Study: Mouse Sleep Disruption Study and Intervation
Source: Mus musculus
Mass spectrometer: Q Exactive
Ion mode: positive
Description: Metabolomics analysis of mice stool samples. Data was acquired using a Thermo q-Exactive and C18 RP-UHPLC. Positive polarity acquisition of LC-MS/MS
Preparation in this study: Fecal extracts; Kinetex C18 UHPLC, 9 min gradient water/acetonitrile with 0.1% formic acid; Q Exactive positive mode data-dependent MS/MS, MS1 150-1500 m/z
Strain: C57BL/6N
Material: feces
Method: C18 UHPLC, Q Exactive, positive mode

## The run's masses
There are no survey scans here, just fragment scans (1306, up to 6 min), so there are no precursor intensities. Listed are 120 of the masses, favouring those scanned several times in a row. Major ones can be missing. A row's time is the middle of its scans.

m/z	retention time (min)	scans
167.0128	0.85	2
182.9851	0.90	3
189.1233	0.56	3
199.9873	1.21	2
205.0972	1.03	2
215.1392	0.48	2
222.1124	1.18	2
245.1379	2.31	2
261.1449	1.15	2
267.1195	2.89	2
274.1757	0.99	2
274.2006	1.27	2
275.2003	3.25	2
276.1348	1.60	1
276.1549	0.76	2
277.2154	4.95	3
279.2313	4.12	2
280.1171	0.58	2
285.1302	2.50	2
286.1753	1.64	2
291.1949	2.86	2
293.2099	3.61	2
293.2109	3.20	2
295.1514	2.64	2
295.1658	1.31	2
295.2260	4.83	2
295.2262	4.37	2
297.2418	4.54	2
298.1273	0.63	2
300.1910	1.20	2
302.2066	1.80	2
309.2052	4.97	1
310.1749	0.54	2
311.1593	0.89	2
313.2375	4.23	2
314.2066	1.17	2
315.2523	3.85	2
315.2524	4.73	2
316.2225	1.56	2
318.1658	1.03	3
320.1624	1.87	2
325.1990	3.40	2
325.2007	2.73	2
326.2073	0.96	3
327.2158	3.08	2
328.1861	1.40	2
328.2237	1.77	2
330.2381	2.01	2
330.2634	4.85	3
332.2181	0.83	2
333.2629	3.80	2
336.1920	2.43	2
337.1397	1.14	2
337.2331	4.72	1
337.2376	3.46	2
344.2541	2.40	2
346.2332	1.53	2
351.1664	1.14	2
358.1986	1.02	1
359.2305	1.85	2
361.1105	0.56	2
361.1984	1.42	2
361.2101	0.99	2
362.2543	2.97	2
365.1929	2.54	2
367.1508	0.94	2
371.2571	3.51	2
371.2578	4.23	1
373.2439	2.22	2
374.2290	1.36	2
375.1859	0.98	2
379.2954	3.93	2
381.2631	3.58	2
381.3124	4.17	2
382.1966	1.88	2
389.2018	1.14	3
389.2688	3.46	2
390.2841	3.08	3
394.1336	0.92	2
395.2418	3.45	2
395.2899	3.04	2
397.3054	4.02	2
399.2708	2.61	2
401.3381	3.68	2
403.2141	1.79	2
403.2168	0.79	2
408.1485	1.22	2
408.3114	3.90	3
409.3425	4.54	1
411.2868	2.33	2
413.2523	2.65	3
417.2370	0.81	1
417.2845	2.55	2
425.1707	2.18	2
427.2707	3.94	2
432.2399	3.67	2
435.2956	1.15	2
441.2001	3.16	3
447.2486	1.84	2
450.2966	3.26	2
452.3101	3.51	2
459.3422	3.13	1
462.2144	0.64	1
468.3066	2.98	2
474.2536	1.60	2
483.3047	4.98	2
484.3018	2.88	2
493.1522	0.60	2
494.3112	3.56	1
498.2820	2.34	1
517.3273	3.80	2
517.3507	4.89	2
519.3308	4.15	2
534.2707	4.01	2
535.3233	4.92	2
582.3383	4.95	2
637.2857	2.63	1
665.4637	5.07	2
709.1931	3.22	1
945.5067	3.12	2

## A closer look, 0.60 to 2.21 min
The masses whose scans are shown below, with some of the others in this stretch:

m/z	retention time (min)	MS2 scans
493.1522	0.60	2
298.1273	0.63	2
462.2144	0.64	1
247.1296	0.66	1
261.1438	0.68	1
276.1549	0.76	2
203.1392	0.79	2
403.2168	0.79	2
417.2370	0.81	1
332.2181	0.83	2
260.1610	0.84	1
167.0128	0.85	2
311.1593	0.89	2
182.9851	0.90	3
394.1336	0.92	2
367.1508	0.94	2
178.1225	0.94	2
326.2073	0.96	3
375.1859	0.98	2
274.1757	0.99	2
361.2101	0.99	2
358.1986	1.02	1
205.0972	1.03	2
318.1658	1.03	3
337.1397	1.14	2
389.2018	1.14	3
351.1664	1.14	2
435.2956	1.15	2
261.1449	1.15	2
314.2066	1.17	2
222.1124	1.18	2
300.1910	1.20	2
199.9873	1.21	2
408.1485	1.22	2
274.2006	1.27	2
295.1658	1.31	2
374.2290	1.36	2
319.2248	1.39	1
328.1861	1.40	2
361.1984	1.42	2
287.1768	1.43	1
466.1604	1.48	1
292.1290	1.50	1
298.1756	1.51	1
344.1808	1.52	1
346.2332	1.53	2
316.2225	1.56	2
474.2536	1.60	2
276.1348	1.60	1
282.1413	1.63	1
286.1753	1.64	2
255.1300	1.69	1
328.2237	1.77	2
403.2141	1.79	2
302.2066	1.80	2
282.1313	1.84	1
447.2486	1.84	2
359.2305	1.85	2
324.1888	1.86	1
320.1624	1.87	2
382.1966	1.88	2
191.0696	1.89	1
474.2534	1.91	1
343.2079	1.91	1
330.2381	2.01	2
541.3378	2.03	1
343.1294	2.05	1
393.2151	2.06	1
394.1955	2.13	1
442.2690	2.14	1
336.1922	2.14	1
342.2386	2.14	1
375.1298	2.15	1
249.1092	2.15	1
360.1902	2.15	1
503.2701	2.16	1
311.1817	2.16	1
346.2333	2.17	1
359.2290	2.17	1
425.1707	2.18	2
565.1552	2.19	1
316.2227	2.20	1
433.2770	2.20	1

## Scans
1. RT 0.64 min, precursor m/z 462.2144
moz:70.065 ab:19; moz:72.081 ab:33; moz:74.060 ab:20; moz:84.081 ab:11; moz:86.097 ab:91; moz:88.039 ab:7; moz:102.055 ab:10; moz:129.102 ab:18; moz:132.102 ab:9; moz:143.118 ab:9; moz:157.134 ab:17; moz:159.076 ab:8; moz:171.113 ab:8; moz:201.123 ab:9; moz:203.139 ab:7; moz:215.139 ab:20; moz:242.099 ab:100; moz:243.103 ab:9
Tentative composition C18H34N2NaO10+. What was isolated is the M+1 isotope of that ion. Confidence 0.57.

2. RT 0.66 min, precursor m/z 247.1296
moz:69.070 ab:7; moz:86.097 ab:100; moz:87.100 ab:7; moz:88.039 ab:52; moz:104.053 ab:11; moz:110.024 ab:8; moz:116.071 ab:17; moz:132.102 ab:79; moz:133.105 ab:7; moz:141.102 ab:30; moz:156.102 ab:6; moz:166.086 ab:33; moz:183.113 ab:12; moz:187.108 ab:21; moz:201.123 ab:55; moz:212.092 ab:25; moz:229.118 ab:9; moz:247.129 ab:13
aspartylleucine, C10H18N2O5, [M+H]+, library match (level 2). SMILES CC(C)CC(NC(=O)C(N)CC(=O)O)C(=O)O Isomers are not excluded. (Carboxylic acids and derivatives).
Fragment ions: m/z 69.070 C5H9+; m/z 86.097 C5H12N+; m/z 88.039 C3H6NO2+; m/z 110.024 C5H4NO2+; m/z 116.071 C5H10NO2+; m/z 132.102 C6H14NO2+; m/z 141.102 C7H13N2O+; m/z 156.102 C8H14NO2+ (loss of C2H5NO3); m/z 166.086 C9H12NO2+; m/z 183.113 C9H15N2O2+ (loss of CH2O2 + H2O); m/z 187.108 C8H15N2O3+ (loss of C2H4O2); m/z 201.123 C9H17N2O3+ (loss of CH2O2); m/z 212.092 C10H14NO4+ (loss of H2O + NH3); m/z 229.118 C10H17N2O4+ (loss of H2O); m/z 247.129 C10H19N2O5+ precursor

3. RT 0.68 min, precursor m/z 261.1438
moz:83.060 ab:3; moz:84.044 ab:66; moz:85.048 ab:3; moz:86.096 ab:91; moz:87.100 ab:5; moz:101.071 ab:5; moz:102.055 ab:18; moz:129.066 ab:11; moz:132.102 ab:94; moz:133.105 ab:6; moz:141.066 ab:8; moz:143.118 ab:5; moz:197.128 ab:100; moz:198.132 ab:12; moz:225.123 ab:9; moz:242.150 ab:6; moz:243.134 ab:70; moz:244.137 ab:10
Ion C11H21N2O5+, likely [M+H]+ of C11H20N2O5; structure open. Confidence 0.99. Class: Carboxylic acids and derivatives.
Fragment ions: m/z 84.044 C4H6NO+; m/z 86.096 C5H12N+; m/z 101.071 C4H9N2O+; m/z 102.055 C4H8NO2+; m/z 129.066 C5H9N2O2+; m/z 132.102 C6H14NO2+; m/z 141.066 C6H9N2O2+; m/z 143.118 C7H15N2O+; m/z 197.128 C10H17N2O2+ (loss of CH2O2 + H2O); m/z 225.123 C11H17N2O3+ (loss of 2 H2O); m/z 243.134 C11H19N2O4+ (loss of H2O)
Structure candidates for C11H20N2O5 [M+H]+, most likely first: glutamylisoleucine, CCC(C)C(NC(=O)C(N)CCC(=O)O)C(=O)O 43%; Glu-Leu, CC(C)CC(NC(=O)C(N)CCC(=O)O)C(=O)O 3%; gamma-Glu-Ile, CCC(C)C(NC(=O)CCC(N)C(=O)O)C(=O)O 3%; none of these 51%

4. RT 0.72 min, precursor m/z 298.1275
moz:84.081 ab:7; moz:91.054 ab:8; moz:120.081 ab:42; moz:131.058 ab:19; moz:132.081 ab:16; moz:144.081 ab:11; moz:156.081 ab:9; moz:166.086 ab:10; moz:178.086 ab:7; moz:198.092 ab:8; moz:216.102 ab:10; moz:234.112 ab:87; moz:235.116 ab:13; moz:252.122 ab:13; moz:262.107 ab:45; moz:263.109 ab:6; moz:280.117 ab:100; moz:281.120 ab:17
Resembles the [M+H]+ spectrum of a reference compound (O=CC(NC(Cc1ccccc1)C(=O)O)C(O)C(O)C(O)CO, m/z 328.1391); the precursor differs by -CH2O. That gives C14H19NO6 ([M+H]+). The formula is firmer than the structure.
Fragment ions: m/z 91.054 C7H7+; m/z 120.081 C8H10N+; m/z 132.081 C9H10N+; m/z 144.081 C10H10N+; m/z 156.081 C11H10N+; m/z 166.086 C9H12NO2+; m/z 178.086 C10H12NO2+; m/z 198.092 C13H12NO+; m/z 216.102 C13H14NO2+; m/z 234.112 C13H16NO3+ (loss of CH2O2 + H2O); m/z 252.122 C13H18NO4+ (loss of CH2O2); m/z 262.107 C14H16NO4+ (loss of 2 H2O); m/z 280.117 C14H18NO5+ (loss of H2O)

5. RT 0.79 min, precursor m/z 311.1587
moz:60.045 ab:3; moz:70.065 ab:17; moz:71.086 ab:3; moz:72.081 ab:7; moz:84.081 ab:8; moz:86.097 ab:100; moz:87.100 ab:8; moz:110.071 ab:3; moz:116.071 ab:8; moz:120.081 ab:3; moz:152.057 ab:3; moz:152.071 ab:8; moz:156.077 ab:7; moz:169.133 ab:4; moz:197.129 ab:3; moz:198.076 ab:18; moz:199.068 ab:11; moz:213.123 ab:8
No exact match. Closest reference: H-Leu-Phe-OH, CC(C)CC(N)C(=O)NC(Cc1ccccc1)C(=O)O ([M+H]+ 279.1703), shifted by +31.9898 (+O2). Likely C15H22N2O5, observed as [M+H]+. The formula is firmer than the structure.
Fragment ions: m/z 60.045 C2H6NO+; m/z 70.065 C4H8N+; m/z 72.081 C4H10N+; m/z 84.081 C5H10N+; m/z 86.097 C5H12N+; m/z 116.071 C5H10NO2+; m/z 120.081 C8H10N+; m/z 152.071 C8H10NO2+; m/z 198.076 C9H12NO4+

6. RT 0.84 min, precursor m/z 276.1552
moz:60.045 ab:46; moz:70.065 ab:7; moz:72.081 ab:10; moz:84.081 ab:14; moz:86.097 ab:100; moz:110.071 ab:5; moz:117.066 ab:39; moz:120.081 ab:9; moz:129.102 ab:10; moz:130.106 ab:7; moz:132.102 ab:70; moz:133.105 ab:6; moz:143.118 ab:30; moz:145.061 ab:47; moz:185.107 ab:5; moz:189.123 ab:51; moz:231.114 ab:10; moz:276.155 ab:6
Ion C11H22N3O5+, likely [M+H]+ of C11H21N3O5; structure open. Confidence 1.00. Class: Carboxylic acids and derivatives.
Fragment ions: m/z 60.045 C2H6NO+; m/z 70.065 C4H8N+; m/z 72.081 C4H10N+; m/z 84.081 C5H10N+; m/z 86.097 C5H12N+; m/z 110.071 C5H8N3+; m/z 117.066 C4H9N2O2+; m/z 120.081 C8H10N+; m/z 129.102 C6H13N2O+; m/z 132.102 C6H14NO2+; m/z 143.118 C7H15N2O+; m/z 145.061 C5H9N2O3+; m/z 189.123 C8H17N2O3+ (loss of C3H5NO2); m/z 276.155 C11H22N3O5+ precursor
Structure candidates for C11H21N3O5 [M+H]+, most likely first: Ser-Gly-Leu, CC(C)CC(NC(=O)CNC(=O)C(N)CO)C(=O)O 45%; Ser-Gly-Ile, CCC(C)C(NC(=O)CNC(=O)C(N)CO)C(=O)O 5%; none of these 50%

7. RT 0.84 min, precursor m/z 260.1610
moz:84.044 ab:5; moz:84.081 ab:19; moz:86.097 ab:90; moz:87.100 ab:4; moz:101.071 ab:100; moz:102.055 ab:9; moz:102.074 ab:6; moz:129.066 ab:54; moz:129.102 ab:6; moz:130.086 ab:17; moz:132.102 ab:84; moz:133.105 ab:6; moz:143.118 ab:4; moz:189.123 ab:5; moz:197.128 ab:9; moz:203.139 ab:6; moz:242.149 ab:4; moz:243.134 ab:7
Ion C11H22N3O4+, likely [M+H]+ of C11H21N3O4; structure open. Confidence 0.99. Class: Carboxylic acids and derivatives.
Fragment ions: m/z 84.044 C4H6NO+; m/z 84.081 C5H10N+; m/z 86.097 C5H12N+; m/z 101.071 C4H9N2O+; m/z 102.055 C4H8NO2+; m/z 129.066 C5H9N2O2+; m/z 129.102 C6H13N2O+; m/z 130.086 C6H12NO2+; m/z 132.102 C6H14NO2+; m/z 143.118 C7H15N2O+; m/z 189.123 C8H17N2O3+ (loss of C3H5NO); m/z 197.128 C10H17N2O2+ (loss of CH5NO2); m/z 203.139 C9H19N2O3+ (loss of C2H3NO); m/z 243.134 C11H19N2O4+ (loss of NH3)

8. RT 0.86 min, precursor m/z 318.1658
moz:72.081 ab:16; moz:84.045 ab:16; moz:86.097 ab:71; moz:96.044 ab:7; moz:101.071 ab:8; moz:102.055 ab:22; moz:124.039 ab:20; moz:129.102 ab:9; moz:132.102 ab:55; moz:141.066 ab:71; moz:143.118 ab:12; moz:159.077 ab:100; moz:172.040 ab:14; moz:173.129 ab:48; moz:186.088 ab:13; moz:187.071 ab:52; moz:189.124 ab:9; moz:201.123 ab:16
Ion C13H24N3O6+, likely [M+H]+ of C13H23N3O6; structure open. Confidence 0.99.
Fragment ions: m/z 72.081 C4H10N+; m/z 84.045 C4H6NO+; m/z 86.097 C5H12N+; m/z 96.044 C5H6NO+; m/z 101.071 C4H9N2O+; m/z 102.055 C4H8NO2+; m/z 124.039 C6H6NO2+; m/z 129.102 C6H13N2O+; m/z 132.102 C6H14NO2+; m/z 141.066 C6H9N2O2+; m/z 143.118 C7H15N2O+; m/z 159.077 C6H11N2O3+; m/z 172.040 C10H6NO2+; m/z 173.129 C8H17N2O2+; m/z 186.088 C7H12N3O3+; m/z 187.071 C7H11N2O4+; m/z 189.124 C8H17N2O3+; m/z 201.123 C9H17N2O3+

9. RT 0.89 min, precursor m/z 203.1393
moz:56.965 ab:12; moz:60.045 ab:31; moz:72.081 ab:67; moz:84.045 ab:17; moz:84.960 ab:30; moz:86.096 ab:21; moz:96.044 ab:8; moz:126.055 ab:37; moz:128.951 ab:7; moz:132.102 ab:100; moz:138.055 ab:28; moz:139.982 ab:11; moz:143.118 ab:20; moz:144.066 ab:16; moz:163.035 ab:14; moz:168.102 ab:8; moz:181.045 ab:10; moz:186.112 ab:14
Ion C9H19N2O3+, likely [M+H]+ of C9H18N2O3; structure open. Confidence 0.92. Class: Carboxylic acids and derivatives.
Fragment ions: m/z 60.045 C2H6NO+; m/z 72.081 C4H10N+; m/z 84.045 C4H6NO+; m/z 86.096 C5H12N+; m/z 96.044 C5H6NO+; m/z 126.055 C6H8NO2+; m/z 132.102 C6H14NO2+ (loss of C3H5NO); m/z 143.118 C7H15N2O+ (loss of C2H4O2); m/z 144.066 C6H10NO3+ (loss of C3H9N); m/z 168.102 C9H14NO2+ (loss of H2O + NH3); m/z 186.112 C9H16NO3+ (loss of NH3)

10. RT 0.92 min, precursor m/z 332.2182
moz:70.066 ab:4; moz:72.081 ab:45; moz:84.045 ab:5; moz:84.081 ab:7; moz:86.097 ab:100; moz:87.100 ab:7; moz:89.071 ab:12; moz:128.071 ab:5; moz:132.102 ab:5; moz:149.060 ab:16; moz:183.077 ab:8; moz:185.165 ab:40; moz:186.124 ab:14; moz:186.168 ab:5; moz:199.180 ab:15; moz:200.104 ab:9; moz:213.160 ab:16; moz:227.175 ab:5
Ion C15H30N3O5+, likely [M+H]+ of C15H29N3O5; structure open. Confidence 0.96.
Fragment ions: m/z 70.066 C4H8N+; m/z 72.081 C4H10N+; m/z 84.045 C4H6NO+; m/z 84.081 C5H10N+; m/z 86.097 C5H12N+; m/z 89.071 C3H9N2O+; m/z 128.071 C6H10NO2+; m/z 132.102 C6H14NO2+; m/z 149.060 C9H9O2+; m/z 185.165 C10H21N2O+; m/z 186.124 C8H16N3O2+; m/z 199.180 C11H23N2O+; m/z 200.104 C8H14N3O3+; m/z 213.160 C11H21N2O2+; m/z 227.175 C12H23N2O2+
Structure candidates for C15H29N3O5 [M+H]+, most likely first: Leu-Val-Thr, CC(C)CC(N)C(=O)NC(C(=O)NC(C(=O)O)C(C)O)C(C)C 9%; Ile-Val-Thr, CCC(C)C(N)C(=O)NC(C(=O)NC(C(=O)O)C(C)O)C(C)C 3%; none of these 88%

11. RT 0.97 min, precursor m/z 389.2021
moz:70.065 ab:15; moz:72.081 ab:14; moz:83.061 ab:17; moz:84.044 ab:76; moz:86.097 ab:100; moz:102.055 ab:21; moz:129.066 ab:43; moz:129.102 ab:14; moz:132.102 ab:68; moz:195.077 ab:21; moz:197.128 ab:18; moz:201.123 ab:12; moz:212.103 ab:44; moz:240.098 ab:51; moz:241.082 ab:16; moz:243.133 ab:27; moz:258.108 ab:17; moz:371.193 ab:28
Ion C16H29N4O7+, likely [M+H]+ of C16H28N4O7; structure open. Confidence 0.99. Class: Carboxylic acids and derivatives.
Fragment ions: m/z 70.065 C4H8N+; m/z 72.081 C4H10N+; m/z 83.061 C4H7N2+; m/z 84.044 C4H6NO+; m/z 86.097 C5H12N+; m/z 102.055 C4H8NO2+; m/z 129.066 C5H9N2O2+; m/z 129.102 C6H13N2O+; m/z 132.102 C6H14NO2+; m/z 195.077 C9H11N2O3+; m/z 197.128 C10H17N2O2+; m/z 201.123 C9H17N2O3+; m/z 212.103 C9H14N3O3+; m/z 240.098 C10H14N3O4+; m/z 241.082 C10H13N2O5+; m/z 243.133 C11H19N2O4+; m/z 258.108 C10H16N3O5+; m/z 371.193 C16H27N4O6+ (loss of H2O)
Structure candidates for C16H28N4O7 [M+H]+, most likely first: Gln-Glu-Leu, CC(C)CC(NC(=O)C(CCC(=O)O)NC(=O)C(N)CCC(N)=O)C(=O)O 34%; Gln-Glu-Ile, CCC(C)C(NC(=O)C(CCC(=O)O)NC(=O)C(N)CCC(N)=O)C(=O)O 9%; Glu-Gln-Leu, CC(C)CC(NC(=O)C(CCC(N)=O)NC(=O)C(N)CCC(=O)O)C(=O)O 8%; none of these 49%

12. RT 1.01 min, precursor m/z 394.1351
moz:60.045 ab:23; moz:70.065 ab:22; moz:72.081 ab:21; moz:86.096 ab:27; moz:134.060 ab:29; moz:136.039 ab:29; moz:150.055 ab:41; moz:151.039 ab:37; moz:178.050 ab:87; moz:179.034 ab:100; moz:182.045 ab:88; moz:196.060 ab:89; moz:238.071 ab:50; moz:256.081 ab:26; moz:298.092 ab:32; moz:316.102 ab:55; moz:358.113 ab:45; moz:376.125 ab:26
Ion C15H24NO11+, likely [M+H]+ of C15H23NO11; structure open. Confidence 1.00.
Fragment ions: m/z 60.045 C2H6NO+; m/z 70.065 C4H8N+; m/z 72.081 C4H10N+; m/z 86.096 C5H12N+; m/z 134.060 C8H8NO+; m/z 136.039 C7H6NO2+; m/z 150.055 C8H8NO2+; m/z 151.039 C8H7O3+; m/z 178.050 C9H8NO3+; m/z 179.034 C9H7O4+; m/z 182.045 C8H8NO4+; m/z 196.060 C9H10NO4+; m/z 256.081 C11H14NO6+; m/z 298.092 C13H16NO7+; m/z 316.102 C13H18NO8+ (loss of C2H6O3); m/z 358.113 C15H20NO9+ (loss of 2 H2O); m/z 376.125 C15H22NO10+ (loss of H2O)
Structure candidates for C15H23NO11 [M+H]+, most likely first: CC(=O)NC1C(O)CC(O)(C(=O)O)OC1C(OC(C)=O)C(O)COC(C)=O 24%; CC(=O)NC1C(O)CC(O)(C(=O)O)OC1C(O)C(COC(C)=O)OC(C)=O 7%; CC(=O)NC(C(O)CC(=O)C(=O)O)C(O)C(OC(C)=O)C(O)COC(C)=O 4%; none of these 65%

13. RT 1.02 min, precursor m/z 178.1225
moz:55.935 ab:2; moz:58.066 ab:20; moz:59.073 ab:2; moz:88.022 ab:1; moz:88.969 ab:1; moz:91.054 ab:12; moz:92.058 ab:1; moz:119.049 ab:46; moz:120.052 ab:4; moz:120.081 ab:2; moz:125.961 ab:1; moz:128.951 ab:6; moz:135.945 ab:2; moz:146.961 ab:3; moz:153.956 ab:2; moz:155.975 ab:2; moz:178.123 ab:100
The ion is C11H16NO+. May be an in-source fragment. Confidence 1.00.
Fragment ions: m/z 58.066 C3H8N+; m/z 91.054 C7H7+ (loss of C4H9NO); m/z 119.049 C8H7O+ (loss of C3H9N); m/z 178.123 C11H16NO+ precursor

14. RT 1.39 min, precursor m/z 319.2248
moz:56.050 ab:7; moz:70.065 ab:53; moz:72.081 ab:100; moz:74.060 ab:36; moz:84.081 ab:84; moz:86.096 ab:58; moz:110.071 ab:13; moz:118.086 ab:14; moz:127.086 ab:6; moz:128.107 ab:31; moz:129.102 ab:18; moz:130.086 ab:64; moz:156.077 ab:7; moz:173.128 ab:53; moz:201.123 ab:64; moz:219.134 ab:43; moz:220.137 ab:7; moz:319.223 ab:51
Ion C15H31N2O5+, likely [M+H]+ of C15H30N2O5; structure open. Confidence 0.75.
Fragment ions: m/z 56.050 C3H6N+; m/z 70.065 C4H8N+; m/z 72.081 C4H10N+; m/z 74.060 C3H8NO+; m/z 84.081 C5H10N+; m/z 86.096 C5H12N+; m/z 118.086 C5H12NO2+; m/z 127.086 C6H11N2O+; m/z 128.107 C7H14NO+; m/z 129.102 C6H13N2O+; m/z 130.086 C6H12NO2+; m/z 173.128 C8H17N2O2+; m/z 201.123 C9H17N2O3+; m/z 219.134 C9H19N2O4+; m/z 319.223 C15H31N2O5+ precursor
Structure candidates, most likely first: Pegvaliase, COCCOCCCCCC(=O)NCCCCC(N)C(=O)O as [M+H]+ 8%; Glu-C10:0, CCCCCCCCCC(=O)NC(CCC(=O)O)C(=O)O as [M+NH4]+ 3%; none of these 89%

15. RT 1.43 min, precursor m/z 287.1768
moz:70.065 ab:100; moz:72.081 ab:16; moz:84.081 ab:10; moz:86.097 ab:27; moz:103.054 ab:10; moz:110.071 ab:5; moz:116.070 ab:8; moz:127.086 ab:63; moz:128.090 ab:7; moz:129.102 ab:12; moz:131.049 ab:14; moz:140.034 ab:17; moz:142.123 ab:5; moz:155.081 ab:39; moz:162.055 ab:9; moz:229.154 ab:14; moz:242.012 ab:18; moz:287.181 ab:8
Small ions: 116.070 C5H10NO2+, 103.054 C8H7+, 86.097 C5H12N+, 84.081 C5H10N+, 72.081 C4H10N+, 70.065 C4H8N+.

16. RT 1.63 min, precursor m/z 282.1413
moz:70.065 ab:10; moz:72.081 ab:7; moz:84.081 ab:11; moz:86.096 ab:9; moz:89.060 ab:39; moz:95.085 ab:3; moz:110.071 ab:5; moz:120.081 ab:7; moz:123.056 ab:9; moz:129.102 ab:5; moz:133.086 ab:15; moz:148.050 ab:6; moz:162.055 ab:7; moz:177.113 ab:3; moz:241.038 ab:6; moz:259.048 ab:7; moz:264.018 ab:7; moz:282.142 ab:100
Tentative composition C11H21N3NaO4+. Another ion of the same compound would help confirm this. Confidence 0.64.
Fragment ions: m/z 70.065 C4H8N+; m/z 72.081 C4H10N+; m/z 84.081 C5H10N+; m/z 86.096 C5H12N+; m/z 89.060 C4H9O2+; m/z 95.085 C7H11+; m/z 110.071 C5H8N3+; m/z 120.081 C8H10N+; m/z 123.056 C6H7N2O+; m/z 129.102 C6H13N2O+; m/z 133.086 C6H13O3+; m/z 148.050 C7H6N3O+; m/z 162.055 C9H8NO2+; m/z 282.142 C11H21N3NaO4+ precursor

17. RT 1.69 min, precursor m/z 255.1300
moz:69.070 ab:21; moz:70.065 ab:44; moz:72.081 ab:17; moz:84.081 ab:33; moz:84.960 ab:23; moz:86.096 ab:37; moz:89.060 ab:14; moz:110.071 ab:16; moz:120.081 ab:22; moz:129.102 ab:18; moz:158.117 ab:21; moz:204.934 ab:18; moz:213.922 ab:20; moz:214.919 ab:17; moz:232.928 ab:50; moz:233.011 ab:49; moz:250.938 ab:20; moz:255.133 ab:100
Ion C10H20N2NaO4+, likely [M+Na]+ of C10H20N2O4; structure open. Another ion of the same compound would help confirm this. Confidence 0.70.
Fragment ions: m/z 69.070 C5H9+; m/z 70.065 C4H8N+; m/z 72.081 C4H10N+; m/z 84.081 C5H10N+; m/z 86.096 C5H12N+; m/z 89.060 C4H9O2+; m/z 120.081 C8H10N+; m/z 129.102 C6H13N2O+; m/z 158.117 C8H16NO2+ (loss of C2H4NNaO2); m/z 255.133 C10H20N2NaO4+ precursor

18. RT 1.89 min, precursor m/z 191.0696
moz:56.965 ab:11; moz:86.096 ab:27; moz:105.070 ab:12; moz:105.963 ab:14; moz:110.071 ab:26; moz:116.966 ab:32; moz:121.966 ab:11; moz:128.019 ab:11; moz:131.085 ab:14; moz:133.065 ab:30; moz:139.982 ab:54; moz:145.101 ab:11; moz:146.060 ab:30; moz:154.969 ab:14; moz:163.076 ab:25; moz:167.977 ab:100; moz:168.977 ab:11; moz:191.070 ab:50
Neutral losses: CO to 163.076, C3H2O3 to 105.070. Small ions: 131.085 C10H11+, 105.070 C8H9+, 86.096 C5H12N+.

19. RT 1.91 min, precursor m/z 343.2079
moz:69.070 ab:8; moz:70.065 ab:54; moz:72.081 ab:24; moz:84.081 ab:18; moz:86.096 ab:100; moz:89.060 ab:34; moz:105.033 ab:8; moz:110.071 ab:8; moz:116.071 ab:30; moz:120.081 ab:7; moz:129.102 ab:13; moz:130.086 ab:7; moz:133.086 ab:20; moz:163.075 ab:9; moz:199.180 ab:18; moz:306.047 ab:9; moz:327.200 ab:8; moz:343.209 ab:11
Small ions: 120.081 C8H10N+, 116.071 C5H10NO2+, 89.060 C4H9O2+, 86.096 C5H12N+, 84.081 C5H10N+, 72.081 C4H10N+, 70.065 C4H8N+, 69.070 C5H9+.

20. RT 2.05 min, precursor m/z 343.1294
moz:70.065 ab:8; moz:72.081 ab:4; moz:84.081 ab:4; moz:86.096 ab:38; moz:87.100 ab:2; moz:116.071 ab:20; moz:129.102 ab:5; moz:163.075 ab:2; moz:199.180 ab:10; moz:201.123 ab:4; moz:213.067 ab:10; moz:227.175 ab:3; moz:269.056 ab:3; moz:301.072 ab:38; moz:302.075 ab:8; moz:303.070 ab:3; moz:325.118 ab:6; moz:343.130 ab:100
Neutral losses: H2O to 325.118. Small ions: 116.071 C5H10NO2+, 86.096 C5H12N+, 84.081 C5H10N+, 72.081 C4H10N+, 70.065 C4H8N+.

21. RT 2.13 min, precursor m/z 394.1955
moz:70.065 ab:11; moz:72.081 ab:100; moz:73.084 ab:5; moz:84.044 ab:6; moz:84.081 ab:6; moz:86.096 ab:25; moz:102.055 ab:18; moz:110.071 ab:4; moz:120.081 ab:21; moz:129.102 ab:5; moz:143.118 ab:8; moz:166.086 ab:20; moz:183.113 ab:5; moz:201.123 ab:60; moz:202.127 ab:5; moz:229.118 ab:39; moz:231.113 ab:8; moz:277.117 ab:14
[M+H]+ of C19H27N3O6; probably Val-Glu-Phe, CC(C)C(N)C(=O)NC(CCC(=O)O)C(=O)NC(Cc1ccccc1)C(=O)O or a near isomer. Confidence 0.70. Class: Carboxylic acids and derivatives.
Fragment ions: m/z 70.065 C4H8N+; m/z 72.081 C4H10N+; m/z 84.044 C4H6NO+; m/z 84.081 C5H10N+; m/z 86.096 C5H12N+; m/z 102.055 C4H8NO2+; m/z 110.071 C5H8N3+; m/z 120.081 C8H10N+; m/z 129.102 C6H13N2O+; m/z 143.118 C7H15N2O+; m/z 166.086 C9H12NO2+; m/z 183.113 C9H15N2O2+; m/z 201.123 C9H17N2O3+; m/z 229.118 C10H17N2O4+; m/z 231.113 C13H15N2O2+; m/z 277.117 C14H17N2O4+

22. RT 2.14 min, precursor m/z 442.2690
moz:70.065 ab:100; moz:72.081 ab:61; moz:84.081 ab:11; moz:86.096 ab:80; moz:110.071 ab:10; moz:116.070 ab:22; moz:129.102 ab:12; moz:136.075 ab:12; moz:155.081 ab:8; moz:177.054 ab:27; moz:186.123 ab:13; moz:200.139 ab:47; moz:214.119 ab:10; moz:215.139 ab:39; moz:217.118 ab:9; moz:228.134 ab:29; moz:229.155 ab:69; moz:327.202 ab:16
Ion C20H36N5O6+, likely [M+H]+ of C20H35N5O6; structure open. Confidence 0.89. Class: Carboxylic acids and derivatives.
Fragment ions: m/z 70.065 C4H8N+; m/z 72.081 C4H10N+; m/z 84.081 C5H10N+; m/z 86.096 C5H12N+; m/z 110.071 C5H8N3+; m/z 116.070 C5H10NO2+; m/z 129.102 C6H13N2O+; m/z 136.075 C8H10NO+; m/z 155.081 C7H11N2O2+; m/z 177.054 C10H9O3+; m/z 186.123 C8H16N3O2+; m/z 200.139 C9H18N3O2+; m/z 214.119 C9H16N3O3+; m/z 215.139 C10H19N2O3+; m/z 217.118 C9H17N2O4+; m/z 228.134 C10H18N3O3+; m/z 229.155 C11H21N2O3+; m/z 327.202 C15H27N4O4+
Structure candidates for C20H35N5O6 [M+H]+, most likely first: CCC(C)C(NC(=O)C(N)CC(N)=O)C(=O)NC(C(=O)N1CCCC1C(=O)O)C(C)C (in silico) 10%; CC(C)CC(NC(=O)C(N)CC(N)=O)C(=O)NC(C(=O)N1CCCC1C(=O)O)C(C)C (in silico) 3%; none of these 87%

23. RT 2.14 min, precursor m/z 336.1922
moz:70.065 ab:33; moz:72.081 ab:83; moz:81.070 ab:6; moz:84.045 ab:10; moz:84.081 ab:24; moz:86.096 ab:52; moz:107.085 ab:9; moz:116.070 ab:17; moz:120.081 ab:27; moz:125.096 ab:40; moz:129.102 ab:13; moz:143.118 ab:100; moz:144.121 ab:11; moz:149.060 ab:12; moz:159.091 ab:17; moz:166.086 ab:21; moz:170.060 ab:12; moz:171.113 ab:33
[M+H]+ of C17H25N3O4; a weak lead is Ala-Val-Phe, CC(N)C(=O)NC(C(=O)NC(Cc1ccccc1)C(=O)O)C(C)C or something close to it. Confidence 0.51. Class: Polypeptides.
Fragment ions: m/z 70.065 C4H8N+; m/z 72.081 C4H10N+; m/z 81.070 C6H9+; m/z 84.045 C4H6NO+; m/z 84.081 C5H10N+; m/z 86.096 C5H12N+; m/z 107.085 C8H11+; m/z 116.070 C5H10NO2+; m/z 120.081 C8H10N+; m/z 125.096 C8H13O+; m/z 129.102 C6H13N2O+; m/z 143.118 C7H15N2O+; m/z 149.060 C9H9O2+; m/z 159.091 C10H11N2+; m/z 166.086 C9H12NO2+; m/z 170.060 C11H8NO+; m/z 171.113 C8H15N2O2+

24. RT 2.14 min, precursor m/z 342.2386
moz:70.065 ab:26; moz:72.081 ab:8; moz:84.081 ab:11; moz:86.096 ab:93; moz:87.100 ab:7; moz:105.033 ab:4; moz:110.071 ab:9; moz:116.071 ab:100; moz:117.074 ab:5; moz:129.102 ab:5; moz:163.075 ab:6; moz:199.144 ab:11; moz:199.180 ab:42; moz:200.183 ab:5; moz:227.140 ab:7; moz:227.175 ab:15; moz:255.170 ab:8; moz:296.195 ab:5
[M+H]+ of C17H31N3O4; a weak lead is Ile-Ile-Pro, CCC(C)C(N)C(=O)NC(C(=O)N1CCCC1C(=O)O)C(C)CC or something close to it. Confidence 0.52. Class: Carboxylic acids and derivatives.
Fragment ions: m/z 70.065 C4H8N+; m/z 72.081 C4H10N+; m/z 84.081 C5H10N+; m/z 86.096 C5H12N+; m/z 105.033 C7H5O+; m/z 110.071 C5H8N3+; m/z 116.071 C5H10NO2+; m/z 129.102 C6H13N2O+; m/z 163.075 C10H11O2+; m/z 199.144 C10H19N2O2+; m/z 199.180 C11H23N2O+; m/z 227.175 C12H23N2O2+; m/z 255.170 C13H23N2O3+ (loss of C4H9NO); m/z 296.195 C15H26N3O3+ (loss of C2H6O)
Structure candidates for C17H31N3O4 [M+H]+, most likely first: Ile-Ile-Pro, CCC(C)C(N)C(=O)NC(C(=O)N1CCCC1C(=O)O)C(C)CC 25%; Ile-Leu-Pro, CCC(C)C(N)C(=O)NC(CC(C)C)C(=O)N1CCCC1C(=O)O 8%; Leu-Ile-Pro, CCC(C)C(NC(=O)C(N)CC(C)C)C(=O)N1CCCC1C(=O)O 5%; Leu-Leu-Pro, CC(C)CC(N)C(=O)NC(CC(C)C)C(=O)N1CCCC1C(=O)O 5%; none of these 57%

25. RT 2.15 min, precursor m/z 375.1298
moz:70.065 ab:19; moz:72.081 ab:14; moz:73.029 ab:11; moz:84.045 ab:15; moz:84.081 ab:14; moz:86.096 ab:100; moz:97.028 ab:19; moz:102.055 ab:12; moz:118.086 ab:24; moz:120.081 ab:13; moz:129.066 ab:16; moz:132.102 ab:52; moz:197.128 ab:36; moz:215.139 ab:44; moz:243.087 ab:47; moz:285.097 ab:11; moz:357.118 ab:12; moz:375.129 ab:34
Tentative composition C17H19N4O6+. Confidence 0.68.
Fragment ions: m/z 70.065 C4H8N+; m/z 72.081 C4H10N+; m/z 73.029 C3H5O2+; m/z 84.045 C4H6NO+; m/z 84.081 C5H10N+; m/z 86.096 C5H12N+; m/z 97.028 C5H5O2+; m/z 102.055 C4H8NO2+; m/z 118.086 C5H12NO2+; m/z 120.081 C8H10N+; m/z 129.066 C5H9N2O2+; m/z 243.087 C12H11N4O2+; m/z 285.097 C14H13N4O3+ (loss of C3H6O3); m/z 357.118 C17H17N4O5+ (loss of H2O); m/z 375.129 C17H19N4O6+ precursor
Structure candidates for C17H18N4O6 [M+H]+, most likely first: Vitamin B2 aldehyde, Cc1cc2nc3c(=O)[nH]c(=O)nc-3n(CC(O)C(O)C(O)C=O)c2cc1C 41%; Cc1cc2nc3c(=O)[nH]c(=O)nc-3n(CC3OC(O)C(O)C3O)c2cc1C 11%; Cc1cc2nc3c(=O)[nH]c(=O)nc-3n(C3OCC(O)C(O)C3O)c2cc1C 6%; none of these 42%

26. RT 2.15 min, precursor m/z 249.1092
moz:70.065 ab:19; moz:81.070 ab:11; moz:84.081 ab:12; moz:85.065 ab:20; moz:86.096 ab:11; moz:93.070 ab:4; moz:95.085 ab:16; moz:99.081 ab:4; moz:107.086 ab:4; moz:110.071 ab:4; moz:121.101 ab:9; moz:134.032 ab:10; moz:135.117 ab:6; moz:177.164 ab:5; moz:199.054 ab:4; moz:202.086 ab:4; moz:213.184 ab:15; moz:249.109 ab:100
Formula candidates: C10H13N6O2+, score 0.21. Small ions: 135.117 C10H15+, 110.071 C5H8N3+, 107.086 C8H11+, 95.085 C7H11+, 93.070 C7H9+, 86.096 C5H12N+, 84.081 C5H10N+, 81.070 C6H9+, 70.065 C4H8N+.

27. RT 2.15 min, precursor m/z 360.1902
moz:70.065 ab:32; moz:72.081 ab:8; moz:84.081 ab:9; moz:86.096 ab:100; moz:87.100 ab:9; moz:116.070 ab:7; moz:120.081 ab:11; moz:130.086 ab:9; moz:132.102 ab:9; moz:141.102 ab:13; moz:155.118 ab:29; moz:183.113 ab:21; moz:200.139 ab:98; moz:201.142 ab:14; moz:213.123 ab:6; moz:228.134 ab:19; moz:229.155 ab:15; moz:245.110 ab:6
Ion C19H26N3O4+, likely [M+H]+ of C19H25N3O4; structure open. Confidence 0.76.
Fragment ions: m/z 70.065 C4H8N+; m/z 72.081 C4H10N+; m/z 84.081 C5H10N+; m/z 86.096 C5H12N+; m/z 116.070 C5H10NO2+; m/z 120.081 C8H10N+; m/z 130.086 C6H12NO2+; m/z 132.102 C6H14NO2+; m/z 141.102 C7H13N2O+; m/z 155.118 C8H15N2O+; m/z 183.113 C9H15N2O2+; m/z 200.139 C9H18N3O2+; m/z 213.123 C10H17N2O3+; m/z 228.134 C10H18N3O3+; m/z 229.155 C11H21N2O3+
Structure candidates for C19H25N3O4 [M+H]+, most likely first: Pro-Phe-Pro, O=C(NC(Cc1ccccc1)C(=O)N1CCCC1C(=O)O)C1CCCN1 11%; none of these 89%

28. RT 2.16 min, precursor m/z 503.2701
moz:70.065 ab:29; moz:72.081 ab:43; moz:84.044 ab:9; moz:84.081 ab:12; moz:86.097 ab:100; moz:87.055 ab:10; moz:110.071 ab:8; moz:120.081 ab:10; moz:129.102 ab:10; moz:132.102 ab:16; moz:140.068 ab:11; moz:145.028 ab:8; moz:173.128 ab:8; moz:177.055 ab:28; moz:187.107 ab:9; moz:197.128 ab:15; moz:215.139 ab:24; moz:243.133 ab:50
Ion C22H39N4O9+, likely [M+H]+ of C22H38N4O9; structure open. Confidence 0.72.
Fragment ions: m/z 70.065 C4H8N+; m/z 72.081 C4H10N+; m/z 84.044 C4H6NO+; m/z 84.081 C5H10N+; m/z 86.097 C5H12N+; m/z 87.055 C3H7N2O+; m/z 110.071 C5H8N3+; m/z 120.081 C8H10N+; m/z 129.102 C6H13N2O+; m/z 132.102 C6H14NO2+; m/z 140.068 C5H8N4O+•; m/z 145.028 C9H5O2+; m/z 173.128 C8H17N2O2+; m/z 177.055 C10H9O3+; m/z 187.107 C8H15N2O3+; m/z 197.128 C10H17N2O2+; m/z 215.139 C10H19N2O3+; m/z 243.133 C11H19N2O4+
Structure candidates for C22H38N4O9 [M+H]+, most likely first: CC(C)CC(N)C(=O)NC(CCC(=O)O)C(=O)NC(CCC(=O)O)C(=O)NC(CC(C)C)C(=O)O 13%; none of these 87%

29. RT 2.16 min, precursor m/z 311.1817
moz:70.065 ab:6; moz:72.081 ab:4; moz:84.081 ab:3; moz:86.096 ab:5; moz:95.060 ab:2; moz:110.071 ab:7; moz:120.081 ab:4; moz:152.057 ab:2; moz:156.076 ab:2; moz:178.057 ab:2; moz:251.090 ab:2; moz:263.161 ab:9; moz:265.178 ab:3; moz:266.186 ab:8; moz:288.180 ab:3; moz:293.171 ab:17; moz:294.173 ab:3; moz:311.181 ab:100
Formula candidates: C13H23N6O3+, score 0.56. Top candidate: [M+H]+ of C13H22N6O3. Assuming C13H23N6O3+: assigned product ions: 293.171 C13H21N6O2+, 265.178 C12H21N6O+, 263.161 C12H19N6O+, 156.076 C6H10N3O2+, 152.057 C5H6N5O+, 120.081 C8H10N+, 110.071 C5H8N3+, 95.060 C5H7N2+, 86.096 C5H12N+, 84.081 C5H10N+, 72.081 C4H10N+, 70.065 C4H8N+. Neutral losses: H2O to 293.171.

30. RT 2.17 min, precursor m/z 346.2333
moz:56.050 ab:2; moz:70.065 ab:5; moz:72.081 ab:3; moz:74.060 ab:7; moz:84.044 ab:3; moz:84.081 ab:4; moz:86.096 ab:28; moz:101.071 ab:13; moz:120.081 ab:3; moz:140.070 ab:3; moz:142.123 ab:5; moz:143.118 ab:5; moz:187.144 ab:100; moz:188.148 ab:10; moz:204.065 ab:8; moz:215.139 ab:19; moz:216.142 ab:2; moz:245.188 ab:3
Ion C16H32N3O5+, likely [M+H]+ of C16H31N3O5; structure open. Confidence 0.96. Class: Polypeptides.
Fragment ions: m/z 70.065 C4H8N+; m/z 74.060 C3H8NO+; m/z 84.081 C5H10N+; m/z 86.096 C5H12N+; m/z 101.071 C4H9N2O+; m/z 142.123 C8H16NO+; m/z 143.118 C7H15N2O+; m/z 187.144 C9H19N2O2+; m/z 215.139 C10H19N2O3+
Structure candidates for C16H31N3O5 [M+H]+, most likely first: Thr-Ile-Ile, CCC(C)C(NC(=O)C(NC(=O)C(N)C(C)O)C(C)CC)C(=O)O 13%; Thr-Ile-Leu, CCC(C)C(NC(=O)C(N)C(C)O)C(=O)NC(CC(C)C)C(=O)O 7%; Thr-Leu-Ile, CCC(C)C(NC(=O)C(CC(C)C)NC(=O)C(N)C(C)O)C(=O)O 5%; none of these 75%

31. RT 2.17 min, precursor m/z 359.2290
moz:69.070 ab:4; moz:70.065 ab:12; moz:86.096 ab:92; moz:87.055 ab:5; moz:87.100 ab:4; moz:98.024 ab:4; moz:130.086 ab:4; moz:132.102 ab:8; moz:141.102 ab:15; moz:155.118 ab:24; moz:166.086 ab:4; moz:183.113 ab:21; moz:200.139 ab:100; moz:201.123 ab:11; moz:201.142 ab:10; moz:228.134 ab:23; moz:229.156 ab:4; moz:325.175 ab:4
[M+H]+ of C16H30N4O5; a weak lead is Asn-Leu-Ile, CCC(C)C(NC(=O)C(CC(C)C)NC(=O)C(N)CC(N)=O)C(=O)O or something close to it. Confidence 0.52. Class: Polypeptides.
Fragment ions: m/z 69.070 C5H9+; m/z 70.065 C4H8N+; m/z 86.096 C5H12N+; m/z 87.055 C3H7N2O+; m/z 132.102 C6H14NO2+; m/z 141.102 C7H13N2O+; m/z 155.118 C8H15N2O+; m/z 166.086 C9H12NO2+; m/z 183.113 C9H15N2O2+; m/z 200.139 C9H18N3O2+; m/z 201.123 C9H17N2O3+; m/z 228.134 C10H18N3O3+; m/z 229.156 C11H21N2O3+

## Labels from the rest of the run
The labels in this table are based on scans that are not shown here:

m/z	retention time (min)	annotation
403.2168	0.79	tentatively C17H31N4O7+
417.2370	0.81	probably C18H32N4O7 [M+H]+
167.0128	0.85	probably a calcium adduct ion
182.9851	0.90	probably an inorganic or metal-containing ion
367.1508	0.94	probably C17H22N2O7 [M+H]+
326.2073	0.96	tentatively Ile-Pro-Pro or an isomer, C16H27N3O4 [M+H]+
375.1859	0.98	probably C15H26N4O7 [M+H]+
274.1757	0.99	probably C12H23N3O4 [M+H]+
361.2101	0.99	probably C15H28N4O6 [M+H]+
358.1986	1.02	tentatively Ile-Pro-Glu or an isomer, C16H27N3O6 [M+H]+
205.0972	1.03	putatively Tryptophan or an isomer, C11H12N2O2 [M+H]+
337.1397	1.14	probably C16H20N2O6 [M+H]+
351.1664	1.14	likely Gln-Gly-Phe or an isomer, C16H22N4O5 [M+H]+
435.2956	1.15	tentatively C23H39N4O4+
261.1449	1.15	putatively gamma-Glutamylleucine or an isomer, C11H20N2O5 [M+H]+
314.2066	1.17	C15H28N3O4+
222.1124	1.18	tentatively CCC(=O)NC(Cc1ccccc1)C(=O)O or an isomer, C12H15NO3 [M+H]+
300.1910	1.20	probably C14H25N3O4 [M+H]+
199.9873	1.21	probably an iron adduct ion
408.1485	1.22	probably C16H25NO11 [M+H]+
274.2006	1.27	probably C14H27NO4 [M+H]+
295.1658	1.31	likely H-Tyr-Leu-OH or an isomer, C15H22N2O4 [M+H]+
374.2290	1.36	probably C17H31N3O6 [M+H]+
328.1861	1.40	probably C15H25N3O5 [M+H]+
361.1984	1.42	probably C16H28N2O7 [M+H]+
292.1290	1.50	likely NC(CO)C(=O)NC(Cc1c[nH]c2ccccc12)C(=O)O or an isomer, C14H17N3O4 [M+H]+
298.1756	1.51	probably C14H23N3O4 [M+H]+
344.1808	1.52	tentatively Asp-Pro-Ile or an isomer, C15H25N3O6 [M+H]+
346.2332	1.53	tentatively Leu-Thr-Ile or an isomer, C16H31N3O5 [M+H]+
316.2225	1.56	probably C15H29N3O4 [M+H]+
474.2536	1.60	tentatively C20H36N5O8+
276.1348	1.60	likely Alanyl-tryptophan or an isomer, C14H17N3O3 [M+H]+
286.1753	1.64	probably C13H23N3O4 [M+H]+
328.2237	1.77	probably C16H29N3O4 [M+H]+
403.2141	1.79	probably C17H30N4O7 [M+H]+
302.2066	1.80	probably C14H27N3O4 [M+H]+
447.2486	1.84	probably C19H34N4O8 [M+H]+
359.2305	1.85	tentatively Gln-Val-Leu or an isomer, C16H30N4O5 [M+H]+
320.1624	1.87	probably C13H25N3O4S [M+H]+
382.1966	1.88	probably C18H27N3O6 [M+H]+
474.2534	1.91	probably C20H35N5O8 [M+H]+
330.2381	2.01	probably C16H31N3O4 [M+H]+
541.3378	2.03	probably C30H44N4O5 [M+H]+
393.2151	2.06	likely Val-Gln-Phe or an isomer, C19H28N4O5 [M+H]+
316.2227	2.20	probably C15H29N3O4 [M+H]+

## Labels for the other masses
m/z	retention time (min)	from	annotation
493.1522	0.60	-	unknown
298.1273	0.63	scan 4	probably C14H19NO6 [M+H]+
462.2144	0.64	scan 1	perhaps an isotope peak of C18H34N2NaO10+
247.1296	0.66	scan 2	putatively aspartylleucine or an isomer, C10H18N2O5 [M+H]+
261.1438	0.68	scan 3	probably C11H20N2O5 [M+H]+
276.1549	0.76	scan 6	probably C11H21N3O5 [M+H]+
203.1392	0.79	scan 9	probably C9H18N2O3 [M+H]+
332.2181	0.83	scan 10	probably C15H29N3O5 [M+H]+
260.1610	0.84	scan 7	probably C11H21N3O4 [M+H]+
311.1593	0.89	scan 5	probably C15H22N2O5 [M+H]+
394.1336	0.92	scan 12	probably C15H23NO11 [M+H]+
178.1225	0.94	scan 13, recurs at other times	C11H16NO+ (perhaps background, or a peak's tail)
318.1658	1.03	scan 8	probably C13H23N3O6 [M+H]+
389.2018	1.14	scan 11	probably C16H28N4O7 [M+H]+
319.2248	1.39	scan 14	probably C15H30N2O5 [M+H]+
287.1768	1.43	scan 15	unknown
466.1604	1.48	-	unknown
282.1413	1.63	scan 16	tentatively C11H21N3NaO4+
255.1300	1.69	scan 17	probably C10H20N2O4 [M+Na]+
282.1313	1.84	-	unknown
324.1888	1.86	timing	probably [M+Na]+ of the molecule that gives 302.2066 (C14H27N3O4)
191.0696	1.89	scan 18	unknown
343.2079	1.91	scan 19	unknown
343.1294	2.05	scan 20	unknown
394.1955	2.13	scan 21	likely Val-Glu-Phe or an isomer, C19H27N3O6 [M+H]+
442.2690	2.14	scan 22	probably C20H35N5O6 [M+H]+
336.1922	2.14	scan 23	tentatively Ala-Val-Phe or an isomer, C17H25N3O4 [M+H]+
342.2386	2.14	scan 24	tentatively Ile-Ile-Pro or an isomer, C17H31N3O4 [M+H]+
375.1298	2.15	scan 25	tentatively C17H19N4O6+
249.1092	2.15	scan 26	unknown
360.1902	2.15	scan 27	probably C19H25N3O4 [M+H]+
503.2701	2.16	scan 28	probably C22H38N4O9 [M+H]+
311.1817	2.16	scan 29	unknown
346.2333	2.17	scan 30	probably C16H31N3O5 [M+H]+
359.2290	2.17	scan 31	tentatively Asn-Leu-Ile or an isomer, C16H30N4O5 [M+H]+
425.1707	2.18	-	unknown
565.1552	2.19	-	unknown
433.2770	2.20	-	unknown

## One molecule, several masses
- At 1.80 min, 2 masses probably come from one molecule, C14H27N3O4: 302.2066 [M+H]+ and 324.1888 [M+Na]+.